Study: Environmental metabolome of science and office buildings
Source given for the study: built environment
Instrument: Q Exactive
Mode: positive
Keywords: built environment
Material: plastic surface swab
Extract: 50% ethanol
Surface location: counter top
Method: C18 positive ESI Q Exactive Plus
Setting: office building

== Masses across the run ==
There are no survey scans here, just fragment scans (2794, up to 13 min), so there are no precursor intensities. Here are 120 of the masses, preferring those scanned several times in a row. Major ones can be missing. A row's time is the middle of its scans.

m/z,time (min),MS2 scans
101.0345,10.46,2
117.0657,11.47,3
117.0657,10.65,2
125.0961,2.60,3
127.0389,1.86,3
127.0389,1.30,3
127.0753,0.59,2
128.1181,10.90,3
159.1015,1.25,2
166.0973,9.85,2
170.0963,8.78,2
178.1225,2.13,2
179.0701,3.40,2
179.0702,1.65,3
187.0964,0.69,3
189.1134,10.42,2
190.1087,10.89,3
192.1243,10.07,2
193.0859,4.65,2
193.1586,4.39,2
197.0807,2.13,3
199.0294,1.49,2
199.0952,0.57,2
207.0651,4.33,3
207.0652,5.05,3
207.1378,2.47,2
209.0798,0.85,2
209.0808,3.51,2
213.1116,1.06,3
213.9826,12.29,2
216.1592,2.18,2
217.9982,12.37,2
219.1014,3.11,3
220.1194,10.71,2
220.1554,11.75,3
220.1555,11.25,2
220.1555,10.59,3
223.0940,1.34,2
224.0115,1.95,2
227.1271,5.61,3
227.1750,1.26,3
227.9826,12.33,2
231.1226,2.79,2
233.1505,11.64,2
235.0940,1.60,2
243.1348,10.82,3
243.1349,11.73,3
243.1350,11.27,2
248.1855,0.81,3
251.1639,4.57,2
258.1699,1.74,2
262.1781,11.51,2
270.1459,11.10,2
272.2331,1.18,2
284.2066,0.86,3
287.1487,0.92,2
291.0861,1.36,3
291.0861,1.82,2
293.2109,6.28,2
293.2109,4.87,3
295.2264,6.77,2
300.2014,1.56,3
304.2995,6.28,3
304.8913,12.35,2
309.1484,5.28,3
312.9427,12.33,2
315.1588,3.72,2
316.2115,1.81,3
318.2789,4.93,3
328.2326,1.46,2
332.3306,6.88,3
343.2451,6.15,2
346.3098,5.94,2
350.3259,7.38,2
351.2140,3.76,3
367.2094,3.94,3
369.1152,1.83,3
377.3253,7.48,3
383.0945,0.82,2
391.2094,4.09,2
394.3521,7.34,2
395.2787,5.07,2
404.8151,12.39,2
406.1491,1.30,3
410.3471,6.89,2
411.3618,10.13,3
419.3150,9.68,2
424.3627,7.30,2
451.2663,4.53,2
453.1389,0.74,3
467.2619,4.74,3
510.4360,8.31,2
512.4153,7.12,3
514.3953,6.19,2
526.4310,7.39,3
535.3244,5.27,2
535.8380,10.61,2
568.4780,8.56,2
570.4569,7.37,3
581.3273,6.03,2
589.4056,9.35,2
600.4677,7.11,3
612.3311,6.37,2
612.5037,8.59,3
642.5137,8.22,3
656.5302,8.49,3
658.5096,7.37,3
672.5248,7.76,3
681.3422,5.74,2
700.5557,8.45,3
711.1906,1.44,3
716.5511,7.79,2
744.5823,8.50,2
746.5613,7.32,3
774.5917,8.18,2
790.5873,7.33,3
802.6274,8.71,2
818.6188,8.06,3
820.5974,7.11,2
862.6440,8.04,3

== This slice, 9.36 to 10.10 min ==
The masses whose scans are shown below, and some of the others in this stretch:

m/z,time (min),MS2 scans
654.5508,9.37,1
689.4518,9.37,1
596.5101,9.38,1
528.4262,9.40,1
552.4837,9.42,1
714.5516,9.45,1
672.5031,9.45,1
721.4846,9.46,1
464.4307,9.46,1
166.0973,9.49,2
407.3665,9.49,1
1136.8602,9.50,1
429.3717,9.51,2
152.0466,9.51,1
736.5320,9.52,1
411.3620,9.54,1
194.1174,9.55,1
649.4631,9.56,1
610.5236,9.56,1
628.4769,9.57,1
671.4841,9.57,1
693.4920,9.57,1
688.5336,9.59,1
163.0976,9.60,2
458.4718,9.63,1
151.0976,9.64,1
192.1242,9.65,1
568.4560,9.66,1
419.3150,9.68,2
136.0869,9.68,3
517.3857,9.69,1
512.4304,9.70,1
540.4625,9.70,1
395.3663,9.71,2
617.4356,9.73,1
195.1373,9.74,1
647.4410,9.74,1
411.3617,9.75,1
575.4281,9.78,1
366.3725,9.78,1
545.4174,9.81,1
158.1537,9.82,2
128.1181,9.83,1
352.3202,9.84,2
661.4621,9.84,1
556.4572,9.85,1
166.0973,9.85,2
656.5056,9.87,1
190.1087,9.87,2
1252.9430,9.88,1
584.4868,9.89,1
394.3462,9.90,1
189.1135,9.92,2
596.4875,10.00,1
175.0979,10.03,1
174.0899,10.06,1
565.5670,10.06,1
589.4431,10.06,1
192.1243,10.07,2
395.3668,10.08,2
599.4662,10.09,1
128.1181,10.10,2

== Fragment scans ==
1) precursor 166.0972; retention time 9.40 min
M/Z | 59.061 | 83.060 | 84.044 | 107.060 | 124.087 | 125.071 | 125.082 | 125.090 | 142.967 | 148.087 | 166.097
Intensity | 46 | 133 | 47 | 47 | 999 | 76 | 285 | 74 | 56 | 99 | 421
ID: C8H12N3O+; most likely C8H11N3O as [M+H]+. No structure assigned. (p = 0.89).
Peak formulas, by exact mass:
- 59.061 C2H7N2+ (C6H5NO lost)
- 83.060 C4H7N2+ (C4H5NO lost)
- 84.044 C4H6NO+ (C4H6N2 lost)
- 107.060 C6H7N2+ (C2H5NO lost)
- 124.087 C6H10N3+ (C2H2O lost)
- 125.071 C6H9N2O+ (C2H3N lost)
- 148.087 C8H10N3+ (H2O lost)
- 166.097 C8H12N3O+ (precursor)
Structure candidates for C8H11N3O [M+H]+, most likely first:
- N-(2,5-dimethylpyrimidin-4-yl)acetamide, CC(=O)Nc1nc(C)ncc1C (in silico) 9%
- CC(=O)Nc1cnc(C)nc1C (in silico) 4%
- CC(=O)Nc1nc(C)cnc1C (in silico) 4%
- none of these 83%

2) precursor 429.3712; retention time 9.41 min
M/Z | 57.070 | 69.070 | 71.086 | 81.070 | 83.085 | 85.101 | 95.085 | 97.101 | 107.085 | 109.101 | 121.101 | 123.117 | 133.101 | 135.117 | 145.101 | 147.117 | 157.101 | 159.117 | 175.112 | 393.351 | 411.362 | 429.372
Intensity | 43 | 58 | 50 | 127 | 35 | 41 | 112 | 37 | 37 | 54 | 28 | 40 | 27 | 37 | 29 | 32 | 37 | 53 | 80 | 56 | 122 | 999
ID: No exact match. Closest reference: cholestan-6-oxo-3,5-diol (LMST01010126), CC(C)CCCC(C)C1CCC2C3CC(=O)C4(O)CC(O)CCC4(C)C3CCC12C ([M+H-H2O]+ 401.3414), shifted by +28.0313 (+C2H4). Ion formula C29H49O2+. The link is tentative.
Peak formulas, by exact mass:
- 57.070 C4H9+
- 69.070 C5H9+
- 71.086 C5H11+
- 81.070 C6H9+
- 83.085 C6H11+
- 85.101 C6H13+
- 95.085 C7H11+
- 97.101 C7H13+
- 107.085 C8H11+
- 109.101 C8H13+
- 121.101 C9H13+
- 123.117 C9H15+
- 133.101 C10H13+
- 135.117 C10H15+
- 145.101 C11H13+
- 147.117 C11H15+
- 157.101 C12H13+
- 159.117 C12H15+
- 175.112 C12H15O+
- 393.351 C29H45+ (2 H2O lost)
- 411.362 C29H47O+ (H2O lost)
- 429.372 C29H49O2+ (precursor)

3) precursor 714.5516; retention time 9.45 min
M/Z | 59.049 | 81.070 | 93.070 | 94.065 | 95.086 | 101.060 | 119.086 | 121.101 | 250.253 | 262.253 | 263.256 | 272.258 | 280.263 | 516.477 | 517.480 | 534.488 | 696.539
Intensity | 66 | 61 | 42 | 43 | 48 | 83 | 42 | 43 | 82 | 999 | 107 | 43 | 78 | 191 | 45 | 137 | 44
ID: A weak lead: HexCer 34:2;O3, C40H75NO9, [M+H]+. (p = 0.50).
Peak formulas, by exact mass:
- 59.049 C3H7O+
- 81.070 C6H9+
- 93.070 C7H9+
- 94.065 C6H8N+
- 95.086 C7H11+
- 101.060 C5H9O2+
- 119.086 C9H11+
- 121.101 C9H13+
- 250.253 C17H32N+
- 262.253 C18H32N+
- 272.258 C16H34NO2+
- 280.263 C18H34NO+
- 516.477 C34H62NO2+ (C6H14O7 lost)
- 534.488 C34H64NO3+ (C6H12O6 lost)
- 696.539 C40H74NO8+ (H2O lost)

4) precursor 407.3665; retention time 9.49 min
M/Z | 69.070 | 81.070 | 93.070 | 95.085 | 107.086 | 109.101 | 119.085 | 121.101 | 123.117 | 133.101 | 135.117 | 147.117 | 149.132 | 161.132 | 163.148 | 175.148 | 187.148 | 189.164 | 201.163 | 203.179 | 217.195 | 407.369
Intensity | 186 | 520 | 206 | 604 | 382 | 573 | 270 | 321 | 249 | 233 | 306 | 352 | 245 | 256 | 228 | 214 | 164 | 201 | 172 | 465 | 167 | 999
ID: Candidate ion formulas, none certain: C30H47+, score 0.88. Assuming C30H47+: fragments: 217.195 C16H25+, 203.179 C15H23+, 201.163 C15H21+, 189.164 C14H21+, 187.148 C14H19+, 175.148 C13H19+, 163.148 C12H19+, 161.132 C12H17+, 149.132 C11H17+, 147.117 C11H15+, 135.117 C10H15+, 133.101 C10H13+, 123.117 C9H15+, 121.101 C9H13+, 119.085 C9H11+, 109.101 C8H13+, 107.086 C8H11+, 95.085 C7H11+, 93.070 C7H9+, 81.070 C6H9+, 69.070 C5H9+. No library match.

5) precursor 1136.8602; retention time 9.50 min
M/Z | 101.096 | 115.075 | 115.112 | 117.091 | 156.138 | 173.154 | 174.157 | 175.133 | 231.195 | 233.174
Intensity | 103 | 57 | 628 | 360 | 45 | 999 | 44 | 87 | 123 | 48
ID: Low-mass fragments fit 173.154 C10H21O2+, 117.091 C6H13O2+, 115.112 C7H15O+, 115.075 C6H11O2+, 101.096 C6H13O+. No confident formula. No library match.

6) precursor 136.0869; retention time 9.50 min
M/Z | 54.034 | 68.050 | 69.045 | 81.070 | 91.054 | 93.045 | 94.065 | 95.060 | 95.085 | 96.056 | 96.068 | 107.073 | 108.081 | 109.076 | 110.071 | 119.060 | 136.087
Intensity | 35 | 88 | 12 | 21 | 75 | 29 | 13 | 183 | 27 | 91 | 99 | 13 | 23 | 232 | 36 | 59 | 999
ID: Ion formula C7H10N3+; adduct and structure open. (p = 1.00).
Peak formulas, by exact mass:
- 54.034 C3H4N+ (C4H6N2 lost)
- 68.050 C4H6N+ (C3H4N2 lost)
- 69.045 C3H5N2+ (C4H5N lost)
- 81.070 C6H9+ (CHN3 lost)
- 93.045 C5H5N2+ (C2H5N lost)
- 94.065 C6H8N+ (CH2N2 lost)
- 95.060 C5H7N2+ (C2H3N lost)
- 96.056 C4H6N3+ (C3H4 lost)
- 109.076 C6H9N2+ (HCN lost)
- 110.071 C5H8N3+ (C2H2 lost)
- 119.060 C7H7N2+ (NH3 lost)
- 136.087 C7H10N3+ (precursor)

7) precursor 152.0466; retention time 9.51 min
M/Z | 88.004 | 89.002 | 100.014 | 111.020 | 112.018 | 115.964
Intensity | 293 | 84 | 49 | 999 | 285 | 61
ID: Candidate ion formulas, none certain: C4H11NO3P+, score 0.10. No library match.

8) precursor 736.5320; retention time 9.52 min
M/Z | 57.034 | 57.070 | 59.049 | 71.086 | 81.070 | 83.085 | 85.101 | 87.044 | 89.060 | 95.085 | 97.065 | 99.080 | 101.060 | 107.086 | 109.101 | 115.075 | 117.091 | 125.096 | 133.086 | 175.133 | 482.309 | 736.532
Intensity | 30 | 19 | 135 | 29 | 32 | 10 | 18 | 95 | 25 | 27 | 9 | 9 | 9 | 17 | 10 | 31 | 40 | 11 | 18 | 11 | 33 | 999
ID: Comes out with scan 3, and together they fit one molecule, C40H75NO9, as [M+H]+ there and [M+Na]+ here. A weak lead: HexCer 34:2;O3, C40H75NO9, [M+Na]+. Another ion of the same compound would help confirm this. (p = 0.58).
Peak formulas, by exact mass:
- 57.034 C3H5O+
- 57.070 C4H9+
- 59.049 C3H7O+
- 71.086 C5H11+
- 81.070 C6H9+
- 83.085 C6H11+
- 85.101 C6H13+
- 87.044 C4H7O2+
- 95.085 C7H11+
- 97.065 C6H9O+
- 99.080 C6H11O+
- 101.060 C5H9O2+
- 107.086 C8H11+
- 109.101 C8H13+
- 115.075 C6H11O2+
- 117.091 C6H13O2+
- 125.096 C8H13O+
- 175.133 C9H19O3+
- 736.532 C40H75NNaO9+ (precursor)

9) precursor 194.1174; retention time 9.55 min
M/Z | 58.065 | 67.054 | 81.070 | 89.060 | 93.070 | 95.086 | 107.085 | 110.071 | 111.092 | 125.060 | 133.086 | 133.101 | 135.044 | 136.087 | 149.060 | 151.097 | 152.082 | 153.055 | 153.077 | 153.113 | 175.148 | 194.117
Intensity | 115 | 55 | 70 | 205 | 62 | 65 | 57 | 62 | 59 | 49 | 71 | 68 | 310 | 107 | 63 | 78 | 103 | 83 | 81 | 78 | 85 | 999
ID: C11H16NO2+; most likely C11H15NO2 as [M+H]+. No structure assigned. (p = 0.92).
Peak formulas, by exact mass:
- 58.065 C3H8N+ (C8H8O2 lost)
- 67.054 C5H7+ (C6H9NO2 lost)
- 81.070 C6H9+ (C5H7NO2 lost)
- 93.070 C7H9+ (C4H7NO2 lost)
- 95.086 C7H11+ (C4H5NO2 lost)
- 107.085 C8H11+ (C3H5NO2 lost)
- 125.060 C7H9O2+ (C4H7N lost)
- 133.101 C10H13+ (CH3NO2 lost)
- 135.044 C8H7O2+ (C3H9N lost)
- 149.060 C9H9O2+ (C2H7N lost)
- 194.117 C11H16NO2+ (precursor)
Structure candidates for C11H15NO2 [M+H]+, most likely first:
- 3,4-Methylenedioxy-N-methylamphetamine (MDMA), CNC(C)Cc1ccc2c(c1)OCO2 7%
- 1,3-Benzodioxolylbutanamine, CCC(N)Cc1ccc2c(c1)OCO2 5%
- CCC(N)Cc1ccc2cc1OCO2 4%
- none of these 84%

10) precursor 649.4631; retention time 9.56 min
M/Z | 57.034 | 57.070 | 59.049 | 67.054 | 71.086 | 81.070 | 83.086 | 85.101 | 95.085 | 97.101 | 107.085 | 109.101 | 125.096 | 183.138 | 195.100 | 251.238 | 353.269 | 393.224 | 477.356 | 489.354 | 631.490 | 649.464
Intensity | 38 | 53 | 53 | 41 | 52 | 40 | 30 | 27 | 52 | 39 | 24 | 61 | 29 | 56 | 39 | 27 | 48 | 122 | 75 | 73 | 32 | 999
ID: C36H66NaO8+; most likely C36H66O8 as [M+Na]+. No structure assigned. (p = 0.92).
Peak formulas, by exact mass:
- 57.034 C3H5O+
- 57.070 C4H9+
- 59.049 C3H7O+
- 67.054 C5H7+
- 71.086 C5H11+
- 81.070 C6H9+
- 83.086 C6H11+
- 85.101 C6H13+
- 95.085 C7H11+
- 97.101 C7H13+
- 107.085 C8H11+
- 109.101 C8H13+
- 125.096 C8H13O+
- 183.138 C11H19O2+
- 195.100 C9H16NaO3+
- 353.269 C21H37O4+
- 393.224 C20H34NaO6+
- 489.354 C28H50NaO5+ (C8H16O3 lost)
- 649.464 C36H66NaO8+ (precursor)

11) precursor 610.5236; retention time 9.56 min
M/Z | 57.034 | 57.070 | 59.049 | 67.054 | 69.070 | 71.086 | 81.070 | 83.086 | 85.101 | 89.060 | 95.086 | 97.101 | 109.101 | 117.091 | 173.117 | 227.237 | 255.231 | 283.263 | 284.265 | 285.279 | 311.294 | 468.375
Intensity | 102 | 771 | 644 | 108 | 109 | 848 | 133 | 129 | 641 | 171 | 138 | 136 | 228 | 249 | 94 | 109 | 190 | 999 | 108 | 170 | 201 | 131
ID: C33H72NO8+; most likely C33H68O8 as [M+NH4]+. No structure assigned. (p = 0.91).
Peak formulas, by exact mass:
- 57.034 C3H5O+
- 57.070 C4H9+
- 59.049 C3H7O+
- 67.054 C5H7+
- 69.070 C5H9+
- 71.086 C5H11+
- 81.070 C6H9+
- 83.086 C6H11+
- 85.101 C6H13+
- 95.086 C7H11+
- 97.101 C7H13+
- 109.101 C8H13+
- 117.091 C6H13O2+
- 173.117 C9H17O3+
- 227.237 C15H31O+
- 255.231 C16H31O2+
- 283.263 C18H35O2+
- 285.279 C18H37O2+
- 311.294 C20H39O2+
Structure candidates for C33H68O8 [M+NH4]+, most likely first:
- CCCCCCCCCCCCOCC(C)OCC(C)OCC(C)OCC(C)OCC(C)OCC(C)OCC(C)O (in silico) 13%
- CCCCCCCCCCCCOC(C)COC(C)COC(C)COC(C)COC(C)COC(C)COC(C)CO (in silico) 4%
- none of these 83%

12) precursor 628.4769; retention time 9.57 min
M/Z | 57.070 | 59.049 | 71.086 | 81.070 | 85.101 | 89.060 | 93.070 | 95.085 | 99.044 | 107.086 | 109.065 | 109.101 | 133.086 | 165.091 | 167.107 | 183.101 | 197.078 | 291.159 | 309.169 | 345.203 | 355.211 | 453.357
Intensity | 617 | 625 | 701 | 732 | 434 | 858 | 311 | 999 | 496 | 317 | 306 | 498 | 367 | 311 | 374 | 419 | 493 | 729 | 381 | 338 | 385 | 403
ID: Ion formula probably C35H66NO8+. A better scan would help confirm this. (p = 0.74).
Peak formulas, by exact mass:
- 57.070 C4H9+
- 59.049 C3H7O+
- 71.086 C5H11+
- 81.070 C6H9+
- 85.101 C6H13+
- 93.070 C7H9+
- 95.085 C7H11+
- 99.044 C5H7O2+
- 107.086 C8H11+
- 109.065 C7H9O+
- 109.101 C8H13+
- 165.091 C10H13O2+
- 167.107 C10H15O2+
- 183.101 C10H15O3+
- 291.159 C17H23O4+
- 309.169 C17H25O5+
- 355.211 C19H31O6+
- 453.357 C27H49O5+ (C8H17NO3 lost)

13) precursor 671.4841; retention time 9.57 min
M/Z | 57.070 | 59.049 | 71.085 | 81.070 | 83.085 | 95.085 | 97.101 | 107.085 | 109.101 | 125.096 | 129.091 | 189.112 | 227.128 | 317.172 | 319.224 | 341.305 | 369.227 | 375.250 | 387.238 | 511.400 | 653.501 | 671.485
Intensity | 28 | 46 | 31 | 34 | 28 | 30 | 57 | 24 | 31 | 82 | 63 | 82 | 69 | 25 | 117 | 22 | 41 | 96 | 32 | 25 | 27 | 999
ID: Low-mass fragments fit 129.091 C7H13O2+, 125.096 C8H13O+, 109.101 C8H13+, 107.085 C8H11+, 97.101 C7H13+, 95.085 C7H11+, 83.085 C6H11+, 81.070 C6H9+, 71.085 C5H11+, 59.049 C3H7O+, 57.070 C4H9+. Candidate ion formulas, none certain: C39H68NaO7+, score 0.11. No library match.

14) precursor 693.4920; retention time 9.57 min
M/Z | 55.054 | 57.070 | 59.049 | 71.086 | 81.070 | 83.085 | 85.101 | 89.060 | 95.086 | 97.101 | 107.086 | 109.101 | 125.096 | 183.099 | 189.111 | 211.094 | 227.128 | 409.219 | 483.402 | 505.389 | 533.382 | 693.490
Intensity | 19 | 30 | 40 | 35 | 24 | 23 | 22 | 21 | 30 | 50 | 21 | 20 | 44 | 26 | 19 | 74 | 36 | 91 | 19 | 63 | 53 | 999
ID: Ion formula probably C38H70NaO9+.
Peak formulas, by exact mass:
- 55.054 C4H7+
- 57.070 C4H9+
- 59.049 C3H7O+
- 71.086 C5H11+
- 81.070 C6H9+
- 83.085 C6H11+
- 85.101 C6H13+
- 95.086 C7H11+
- 97.101 C7H13+
- 107.086 C8H11+
- 109.101 C8H13+
- 125.096 C8H13O+
- 183.099 C8H16NaO3+
- 189.111 C9H17O4+
- 211.094 C9H16NaO4+
- 227.128 C12H19O4+
- 409.219 C20H34NaO7+
- 483.402 C27H56NaO5+
- 505.389 C31H53O5+
- 533.382 C30H54NaO6+ (C8H16O3 lost)
- 693.490 C38H70NaO9+ (precursor)

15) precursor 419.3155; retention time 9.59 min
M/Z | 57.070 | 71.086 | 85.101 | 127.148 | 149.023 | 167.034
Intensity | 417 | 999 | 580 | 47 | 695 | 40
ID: Ion formula C26H43O4+; adduct and structure open. (p = 1.00).
Peak formulas, by exact mass:
- 57.070 C4H9+
- 71.086 C5H11+
- 85.101 C6H13+
- 127.148 C9H19+
- 149.023 C8H5O3+
- 167.034 C8H7O4+

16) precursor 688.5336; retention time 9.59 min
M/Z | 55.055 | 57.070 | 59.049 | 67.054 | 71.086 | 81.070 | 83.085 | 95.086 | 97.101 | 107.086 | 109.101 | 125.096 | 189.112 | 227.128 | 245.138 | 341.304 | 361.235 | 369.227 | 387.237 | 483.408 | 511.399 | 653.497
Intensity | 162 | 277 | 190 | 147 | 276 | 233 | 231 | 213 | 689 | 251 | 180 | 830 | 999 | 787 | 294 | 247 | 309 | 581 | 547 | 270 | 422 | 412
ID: Ion formula probably C38H74NO9+.
Peak formulas, by exact mass:
- 55.055 C4H7+
- 57.070 C4H9+
- 59.049 C3H7O+
- 67.054 C5H7+
- 71.086 C5H11+
- 81.070 C6H9+
- 83.085 C6H11+
- 95.086 C7H11+
- 97.101 C7H13+
- 107.086 C8H11+
- 109.101 C8H13+
- 125.096 C8H13O+
- 189.112 C9H17O4+
- 227.128 C12H19O4+
- 245.138 C12H21O5+
- 341.304 C21H41O3+
- 369.227 C20H33O6+
- 387.237 C20H35O7+
- 511.399 C30H55O6+ (C8H19NO3 lost)
- 653.497 C38H69O8+ (H2O + NH3 lost)

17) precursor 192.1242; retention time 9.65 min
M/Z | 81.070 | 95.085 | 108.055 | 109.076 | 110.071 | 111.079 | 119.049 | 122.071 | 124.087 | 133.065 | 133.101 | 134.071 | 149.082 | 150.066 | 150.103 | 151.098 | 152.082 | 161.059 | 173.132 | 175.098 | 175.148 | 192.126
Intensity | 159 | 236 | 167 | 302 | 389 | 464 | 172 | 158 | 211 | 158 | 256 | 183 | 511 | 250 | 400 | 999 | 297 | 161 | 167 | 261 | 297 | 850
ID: Ion formula C9H14N5+; adduct and structure open. (p = 0.99).
Peak formulas, by exact mass:
- 81.070 C6H9+ (C3H5N5 lost)
- 108.055 C5H6N3+ (C4H8N2 lost)
- 109.076 C6H9N2+ (C3H5N3 lost)
- 110.071 C5H8N3+ (C4H6N2 lost)
- 122.071 C6H8N3+ (C3H6N2 lost)
- 124.087 C6H10N3+ (C3H4N2 lost)
- 134.071 C7H8N3+ (C2H6N2 lost)
- 149.082 C7H9N4+ (C2H5N lost)
- 150.103 C8H12N3+ (CH2N2 lost)
- 151.098 C7H11N4+ (C2H3N lost)
- 175.098 C9H11N4+ (NH3 lost)
- 192.126 C9H14N5+ (precursor)

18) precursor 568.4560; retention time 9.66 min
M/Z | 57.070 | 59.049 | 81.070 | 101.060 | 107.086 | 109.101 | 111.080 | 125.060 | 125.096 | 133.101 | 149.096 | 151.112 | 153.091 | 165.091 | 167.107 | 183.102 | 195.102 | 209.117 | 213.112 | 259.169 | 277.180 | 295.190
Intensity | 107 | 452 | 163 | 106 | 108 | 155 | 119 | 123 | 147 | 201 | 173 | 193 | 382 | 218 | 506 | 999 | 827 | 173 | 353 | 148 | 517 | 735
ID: C33H62NO6+; most likely C33H58O6 as [M+NH4]+. No structure assigned. (p = 0.95).
Peak formulas, by exact mass:
- 57.070 C4H9+
- 59.049 C3H7O+
- 81.070 C6H9+
- 101.060 C5H9O2+
- 107.086 C8H11+
- 109.101 C8H13+
- 111.080 C7H11O+
- 125.060 C7H9O2+
- 125.096 C8H13O+
- 133.101 C10H13+
- 149.096 C10H13O+
- 151.112 C10H15O+
- 153.091 C9H13O2+
- 165.091 C10H13O2+
- 167.107 C10H15O2+
- 183.102 C10H15O3+
- 195.102 C11H15O3+
- 209.117 C12H17O3+
- 213.112 C11H17O4+
- 259.169 C17H23O2+
- 277.180 C17H25O3+
- 295.190 C17H27O4+

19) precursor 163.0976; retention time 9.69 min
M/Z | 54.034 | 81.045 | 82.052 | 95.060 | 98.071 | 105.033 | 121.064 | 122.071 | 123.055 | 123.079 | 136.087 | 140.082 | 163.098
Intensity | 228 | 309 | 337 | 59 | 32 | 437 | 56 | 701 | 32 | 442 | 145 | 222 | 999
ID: Ion formula C8H11N4+; adduct and structure open. (p = 1.00).
Peak formulas, by exact mass:
- 54.034 C3H4N+ (C5H7N3 lost)
- 81.045 C4H5N2+ (C4H6N2 lost)
- 95.060 C5H7N2+ (C3H4N2 lost)
- 98.071 C4H8N3+ (C4H3N lost)
- 122.071 C6H8N3+ (C2H3N lost)
- 123.079 C6H9N3+•
- 136.087 C7H10N3+ (HCN lost)
- 163.098 C8H11N4+ (precursor)

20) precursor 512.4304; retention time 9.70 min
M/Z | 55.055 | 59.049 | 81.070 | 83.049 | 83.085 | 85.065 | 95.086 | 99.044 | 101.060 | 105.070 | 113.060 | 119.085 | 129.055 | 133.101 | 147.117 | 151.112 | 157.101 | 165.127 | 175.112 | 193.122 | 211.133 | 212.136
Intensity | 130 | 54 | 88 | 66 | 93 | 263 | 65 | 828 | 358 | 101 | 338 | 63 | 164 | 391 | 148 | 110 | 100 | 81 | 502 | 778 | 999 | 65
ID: Ion formula probably C30H58NO5+. (p = 0.78).
Peak formulas, by exact mass:
- 55.055 C4H7+
- 59.049 C3H7O+
- 81.070 C6H9+
- 83.049 C5H7O+
- 83.085 C6H11+
- 85.065 C5H9O+
- 95.086 C7H11+
- 99.044 C5H7O2+
- 101.060 C5H9O2+
- 105.070 C8H9+
- 113.060 C6H9O2+
- 119.085 C9H11+
- 129.055 C6H9O3+
- 133.101 C10H13+
- 147.117 C11H15+
- 151.112 C10H15O+
- 157.101 C12H13+
- 165.127 C11H17O+
- 175.112 C12H15O+
- 193.122 C12H17O2+
- 211.133 C12H19O3+

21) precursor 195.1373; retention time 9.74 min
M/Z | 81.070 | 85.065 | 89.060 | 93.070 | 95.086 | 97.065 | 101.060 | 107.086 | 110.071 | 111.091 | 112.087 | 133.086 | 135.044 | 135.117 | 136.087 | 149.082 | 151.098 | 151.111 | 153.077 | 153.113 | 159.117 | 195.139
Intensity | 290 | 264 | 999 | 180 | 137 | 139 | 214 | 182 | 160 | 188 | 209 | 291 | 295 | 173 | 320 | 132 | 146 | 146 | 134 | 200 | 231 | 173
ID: Ion formula C12H19O2+; adduct and structure open. (p = 0.91).
Peak formulas, by exact mass:
- 81.070 C6H9+ (C6H10O2 lost)
- 85.065 C5H9O+ (C7H10O lost)
- 93.070 C7H9+ (C5H10O2 lost)
- 95.086 C7H11+ (C5H8O2 lost)
- 97.065 C6H9O+ (C6H10O lost)
- 101.060 C5H9O2+ (C7H10 lost)
- 107.086 C8H11+ (C4H8O2 lost)
- 135.117 C10H15+ (C2H4O2 lost)
- 151.111 C10H15O+ (C2H4O lost)
- 159.117 C12H15+ (2 H2O lost)
- 195.139 C12H19O2+ (precursor)
Structure candidates for C12H18O2 [M+H]+, most likely first:
- C=C(C)C1CC=C(C)C(OC(C)=O)C1 10%
- none of these 90%

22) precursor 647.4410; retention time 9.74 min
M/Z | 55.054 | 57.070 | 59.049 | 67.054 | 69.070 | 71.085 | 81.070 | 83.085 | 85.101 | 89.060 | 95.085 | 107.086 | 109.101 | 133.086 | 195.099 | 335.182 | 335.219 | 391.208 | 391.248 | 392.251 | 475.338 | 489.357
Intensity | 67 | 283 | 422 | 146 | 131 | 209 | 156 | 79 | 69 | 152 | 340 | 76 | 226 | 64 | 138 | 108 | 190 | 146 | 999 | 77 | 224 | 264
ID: Low-mass fragments fit 133.086 C6H13O3+, 109.101 C8H13+, 107.086 C8H11+, 95.085 C7H11+, 89.060 C4H9O2+, 85.101 C6H13+, 83.085 C6H11+, 81.070 C6H9+, 71.085 C5H11+, 69.070 C5H9+, 67.054 C5H7+, 59.049 C3H7O+, 57.070 C4H9+, 55.054 C4H7+. No confident formula. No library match.

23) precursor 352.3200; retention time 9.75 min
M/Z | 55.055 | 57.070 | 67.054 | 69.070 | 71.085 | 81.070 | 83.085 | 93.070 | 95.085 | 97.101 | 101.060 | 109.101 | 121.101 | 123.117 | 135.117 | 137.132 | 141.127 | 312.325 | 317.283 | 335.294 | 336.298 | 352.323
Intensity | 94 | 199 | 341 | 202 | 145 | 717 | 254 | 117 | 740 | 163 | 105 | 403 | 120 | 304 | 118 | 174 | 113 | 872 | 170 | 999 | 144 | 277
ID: Ion formula C22H42NO2+; adduct and structure open. (p = 0.98).
Peak formulas, by exact mass:
- 55.055 C4H7+
- 57.070 C4H9+
- 67.054 C5H7+
- 69.070 C5H9+
- 71.085 C5H11+
- 81.070 C6H9+
- 83.085 C6H11+
- 93.070 C7H9+
- 95.085 C7H11+
- 97.101 C7H13+
- 101.060 C5H9O2+
- 109.101 C8H13+
- 121.101 C9H13+
- 123.117 C9H15+
- 135.117 C10H15+
- 137.132 C10H17+
- 141.127 C9H17O+
- 317.283 C22H37O+ (H2O + NH3 lost)
- 335.294 C22H39O2+ (NH3 lost)
- 352.323 C22H42NO2+ (precursor)

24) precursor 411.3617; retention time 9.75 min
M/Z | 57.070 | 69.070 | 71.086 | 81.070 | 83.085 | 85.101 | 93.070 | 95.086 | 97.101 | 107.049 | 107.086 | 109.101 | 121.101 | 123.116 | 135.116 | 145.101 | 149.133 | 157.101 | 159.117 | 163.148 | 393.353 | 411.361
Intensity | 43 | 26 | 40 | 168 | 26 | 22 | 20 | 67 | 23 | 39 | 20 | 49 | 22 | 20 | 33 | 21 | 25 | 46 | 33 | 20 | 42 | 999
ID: C29H47O+; most likely C29H46O as [M+H]+. No structure assigned. (p = 0.80).
Peak formulas, by exact mass:
- 57.070 C4H9+
- 69.070 C5H9+
- 71.086 C5H11+
- 81.070 C6H9+
- 83.085 C6H11+
- 85.101 C6H13+
- 93.070 C7H9+
- 95.086 C7H11+
- 97.101 C7H13+
- 107.049 C7H7O+
- 107.086 C8H11+
- 109.101 C8H13+
- 121.101 C9H13+
- 123.116 C9H15+
- 135.116 C10H15+
- 145.101 C11H13+
- 149.133 C11H17+
- 157.101 C12H13+
- 159.117 C12H15+
- 163.148 C12H19+
- 411.361 C29H47O+ (precursor)
Structure candidates, most likely first:
- Stigmasta-3,5-dien-7-one, CCC(CCC(C)C1CCC2C3C(=O)C=C4C=CCCC4(C)C3CCC12C)C(C)C as [M+H]+ 32%
- CCC(CCC(C)C1CCC2C3C(=O)C=C4CC(O)CCC4(C)C3CCC12C)C(C)C as [M+H-H2O]+ 6%
- Stigmasta-4,6-dien-3-one, CCC(CCC(C)C1CCC2C3C=CC4=CC(=O)CCC4(C)C3CCC12C)C(C)C as [M+H]+ 4%
- none of these 58%

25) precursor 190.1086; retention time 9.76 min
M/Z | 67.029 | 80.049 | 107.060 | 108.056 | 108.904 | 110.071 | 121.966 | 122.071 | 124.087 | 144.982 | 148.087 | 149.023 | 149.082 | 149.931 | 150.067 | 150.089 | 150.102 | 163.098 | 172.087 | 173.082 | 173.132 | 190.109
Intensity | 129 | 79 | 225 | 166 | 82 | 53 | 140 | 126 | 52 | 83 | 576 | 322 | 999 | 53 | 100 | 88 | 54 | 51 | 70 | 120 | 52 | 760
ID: Ion formula C9H12N5+; adduct and structure open. (p = 0.99).
Peak formulas, by exact mass:
- 67.029 C3H3N2+ (C6H9N3 lost)
- 80.049 C5H6N+ (C4H6N4 lost)
- 107.060 C6H7N2+ (C3H5N3 lost)
- 108.056 C5H6N3+ (C4H6N2 lost)
- 110.071 C5H8N3+ (C4H4N2 lost)
- 122.071 C6H8N3+ (C3H4N2 lost)
- 124.087 C6H10N3+ (C3H2N2 lost)
- 148.087 C8H10N3+ (CH2N2 lost)
- 149.082 C7H9N4+ (C2H3N lost)
- 150.102 C8H12N3+ (CN2 lost)
- 163.098 C8H11N4+ (HCN lost)
- 173.082 C9H9N4+ (NH3 lost)
- 190.109 C9H12N5+ (precursor)

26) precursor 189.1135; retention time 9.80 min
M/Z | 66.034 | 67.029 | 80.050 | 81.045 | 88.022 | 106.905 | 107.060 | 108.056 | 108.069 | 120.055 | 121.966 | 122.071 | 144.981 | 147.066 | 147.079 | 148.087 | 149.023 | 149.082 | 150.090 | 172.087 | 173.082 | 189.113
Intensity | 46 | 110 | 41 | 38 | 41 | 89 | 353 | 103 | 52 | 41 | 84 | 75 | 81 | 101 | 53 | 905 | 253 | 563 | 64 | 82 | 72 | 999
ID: Ion formula C10H13N4+; adduct and structure open. (p = 0.94).
Peak formulas, by exact mass:
- 66.034 C4H4N+ (C6H9N3 lost)
- 67.029 C3H3N2+ (C7H10N2 lost)
- 80.050 C5H6N+ (C5H7N3 lost)
- 81.045 C4H5N2+ (C6H8N2 lost)
- 107.060 C6H7N2+ (C4H6N2 lost)
- 108.056 C5H6N3+ (C5H7N lost)
- 120.055 C6H6N3+ (C4H7N lost)
- 122.071 C6H8N3+ (C4H5N lost)
- 147.066 C7H7N4+ (C3H6 lost)
- 148.087 C8H10N3+ (C2H3N lost)
- 149.082 C7H9N4+ (C3H4 lost)
- 172.087 C10H10N3+ (NH3 lost)
- 173.082 C9H9N4+ (CH4 lost)
- 189.113 C10H13N4+ (precursor)

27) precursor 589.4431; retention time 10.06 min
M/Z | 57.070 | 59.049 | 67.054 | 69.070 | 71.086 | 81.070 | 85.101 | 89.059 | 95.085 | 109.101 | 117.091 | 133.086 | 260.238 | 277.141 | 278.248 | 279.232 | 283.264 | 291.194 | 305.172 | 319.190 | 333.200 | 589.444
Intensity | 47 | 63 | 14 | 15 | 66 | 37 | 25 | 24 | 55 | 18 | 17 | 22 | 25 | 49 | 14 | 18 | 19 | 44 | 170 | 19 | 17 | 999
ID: Ion formula probably C34H62NaO6+. (p = 0.57).
Peak formulas, by exact mass:
- 57.070 C4H9+
- 59.049 C3H7O+
- 67.054 C5H7+
- 69.070 C5H9+
- 71.086 C5H11+
- 81.070 C6H9+
- 85.101 C6H13+
- 95.085 C7H11+
- 109.101 C8H13+
- 117.091 C6H13O2+
- 277.141 C14H22NaO4+
- 279.232 C18H31O2+
- 283.264 C18H35O2+
- 291.194 C16H28NaO3+
- 305.172 C16H26NaO4+
- 319.190 C19H27O4+
- 589.444 C34H62NaO6+ (precursor)

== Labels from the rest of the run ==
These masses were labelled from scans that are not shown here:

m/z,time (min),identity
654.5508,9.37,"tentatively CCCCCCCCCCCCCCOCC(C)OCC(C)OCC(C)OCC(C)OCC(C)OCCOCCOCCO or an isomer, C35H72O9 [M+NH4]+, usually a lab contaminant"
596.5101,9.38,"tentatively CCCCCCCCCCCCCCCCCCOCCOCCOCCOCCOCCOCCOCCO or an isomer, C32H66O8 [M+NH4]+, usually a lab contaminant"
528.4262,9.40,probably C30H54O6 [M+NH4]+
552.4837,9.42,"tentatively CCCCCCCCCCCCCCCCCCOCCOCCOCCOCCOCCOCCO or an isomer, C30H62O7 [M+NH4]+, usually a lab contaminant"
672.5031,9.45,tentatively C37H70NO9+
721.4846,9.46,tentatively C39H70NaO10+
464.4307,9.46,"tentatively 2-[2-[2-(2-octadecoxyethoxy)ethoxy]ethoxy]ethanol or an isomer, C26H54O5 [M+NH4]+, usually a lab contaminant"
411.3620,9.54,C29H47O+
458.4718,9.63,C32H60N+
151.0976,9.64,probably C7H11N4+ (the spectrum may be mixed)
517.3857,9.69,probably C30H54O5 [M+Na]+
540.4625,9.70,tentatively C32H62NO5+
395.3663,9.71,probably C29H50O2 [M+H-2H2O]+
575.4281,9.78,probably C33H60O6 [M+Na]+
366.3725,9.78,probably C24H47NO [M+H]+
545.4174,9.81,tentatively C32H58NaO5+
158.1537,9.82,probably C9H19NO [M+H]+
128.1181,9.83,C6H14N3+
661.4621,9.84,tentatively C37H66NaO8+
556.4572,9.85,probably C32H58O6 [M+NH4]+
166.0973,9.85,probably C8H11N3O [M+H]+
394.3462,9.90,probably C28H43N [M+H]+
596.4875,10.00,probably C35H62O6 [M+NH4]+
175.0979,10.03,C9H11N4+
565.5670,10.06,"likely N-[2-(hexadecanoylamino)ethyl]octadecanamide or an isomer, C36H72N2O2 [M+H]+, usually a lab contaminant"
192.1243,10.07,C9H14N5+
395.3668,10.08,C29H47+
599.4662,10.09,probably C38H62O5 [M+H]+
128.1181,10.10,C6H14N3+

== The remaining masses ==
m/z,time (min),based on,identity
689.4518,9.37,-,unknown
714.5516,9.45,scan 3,"tentatively HexCer 34:2;O3, C40H75NO9 [M+H]+"
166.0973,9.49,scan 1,probably C8H11N3O [M+H]+
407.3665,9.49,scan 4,unknown
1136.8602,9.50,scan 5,unknown
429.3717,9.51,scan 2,C29H49O2+
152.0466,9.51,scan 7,unknown
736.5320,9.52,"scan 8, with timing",probably [M+Na]+ of the molecule that gives 714.5516 (tentatively HexCer 34:2;O3)
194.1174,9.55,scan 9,probably C11H15NO2 [M+H]+
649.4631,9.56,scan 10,probably C36H66O8 [M+Na]+
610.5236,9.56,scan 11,probably C33H68O8 [M+NH4]+
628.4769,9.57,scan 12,tentatively C35H66NO8+
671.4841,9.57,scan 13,unknown
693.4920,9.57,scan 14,tentatively C38H70NaO9+
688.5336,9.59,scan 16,tentatively C38H74NO9+
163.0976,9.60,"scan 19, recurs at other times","C8H11N4+ (perhaps background, or a peak's tail)"
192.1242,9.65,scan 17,C9H14N5+
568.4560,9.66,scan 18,probably C33H58O6 [M+NH4]+
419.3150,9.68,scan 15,C26H43O4+
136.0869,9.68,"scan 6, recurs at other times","C7H10N3+ (perhaps background, or a peak's tail)"
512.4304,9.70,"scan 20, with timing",probably [M+NH4]+ of the molecule that gives 517.3857 (C30H54O5)
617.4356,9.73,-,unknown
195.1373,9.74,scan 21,C12H19O2+
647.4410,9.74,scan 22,unknown
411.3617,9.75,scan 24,probably C29H46O [M+H]+
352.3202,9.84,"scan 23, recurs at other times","C22H42NO2+ (perhaps background, or a peak's tail)"
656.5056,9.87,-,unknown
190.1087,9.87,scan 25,C9H12N5+
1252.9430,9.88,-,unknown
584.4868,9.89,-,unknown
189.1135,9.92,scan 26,C10H13N4+
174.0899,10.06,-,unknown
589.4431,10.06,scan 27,tentatively C34H62NaO6+

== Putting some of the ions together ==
- At 9.45 min, 2 masses probably come from one molecule, tentatively HexCer 34:2;O3 (C40H75NO9): 714.5516 [M+H]+ and 736.5320 [M+Na]+.
- At 9.69 min, 2 masses probably come from one molecule, C30H54O5: 517.3857 [M+Na]+ and 512.4304 [M+NH4]+.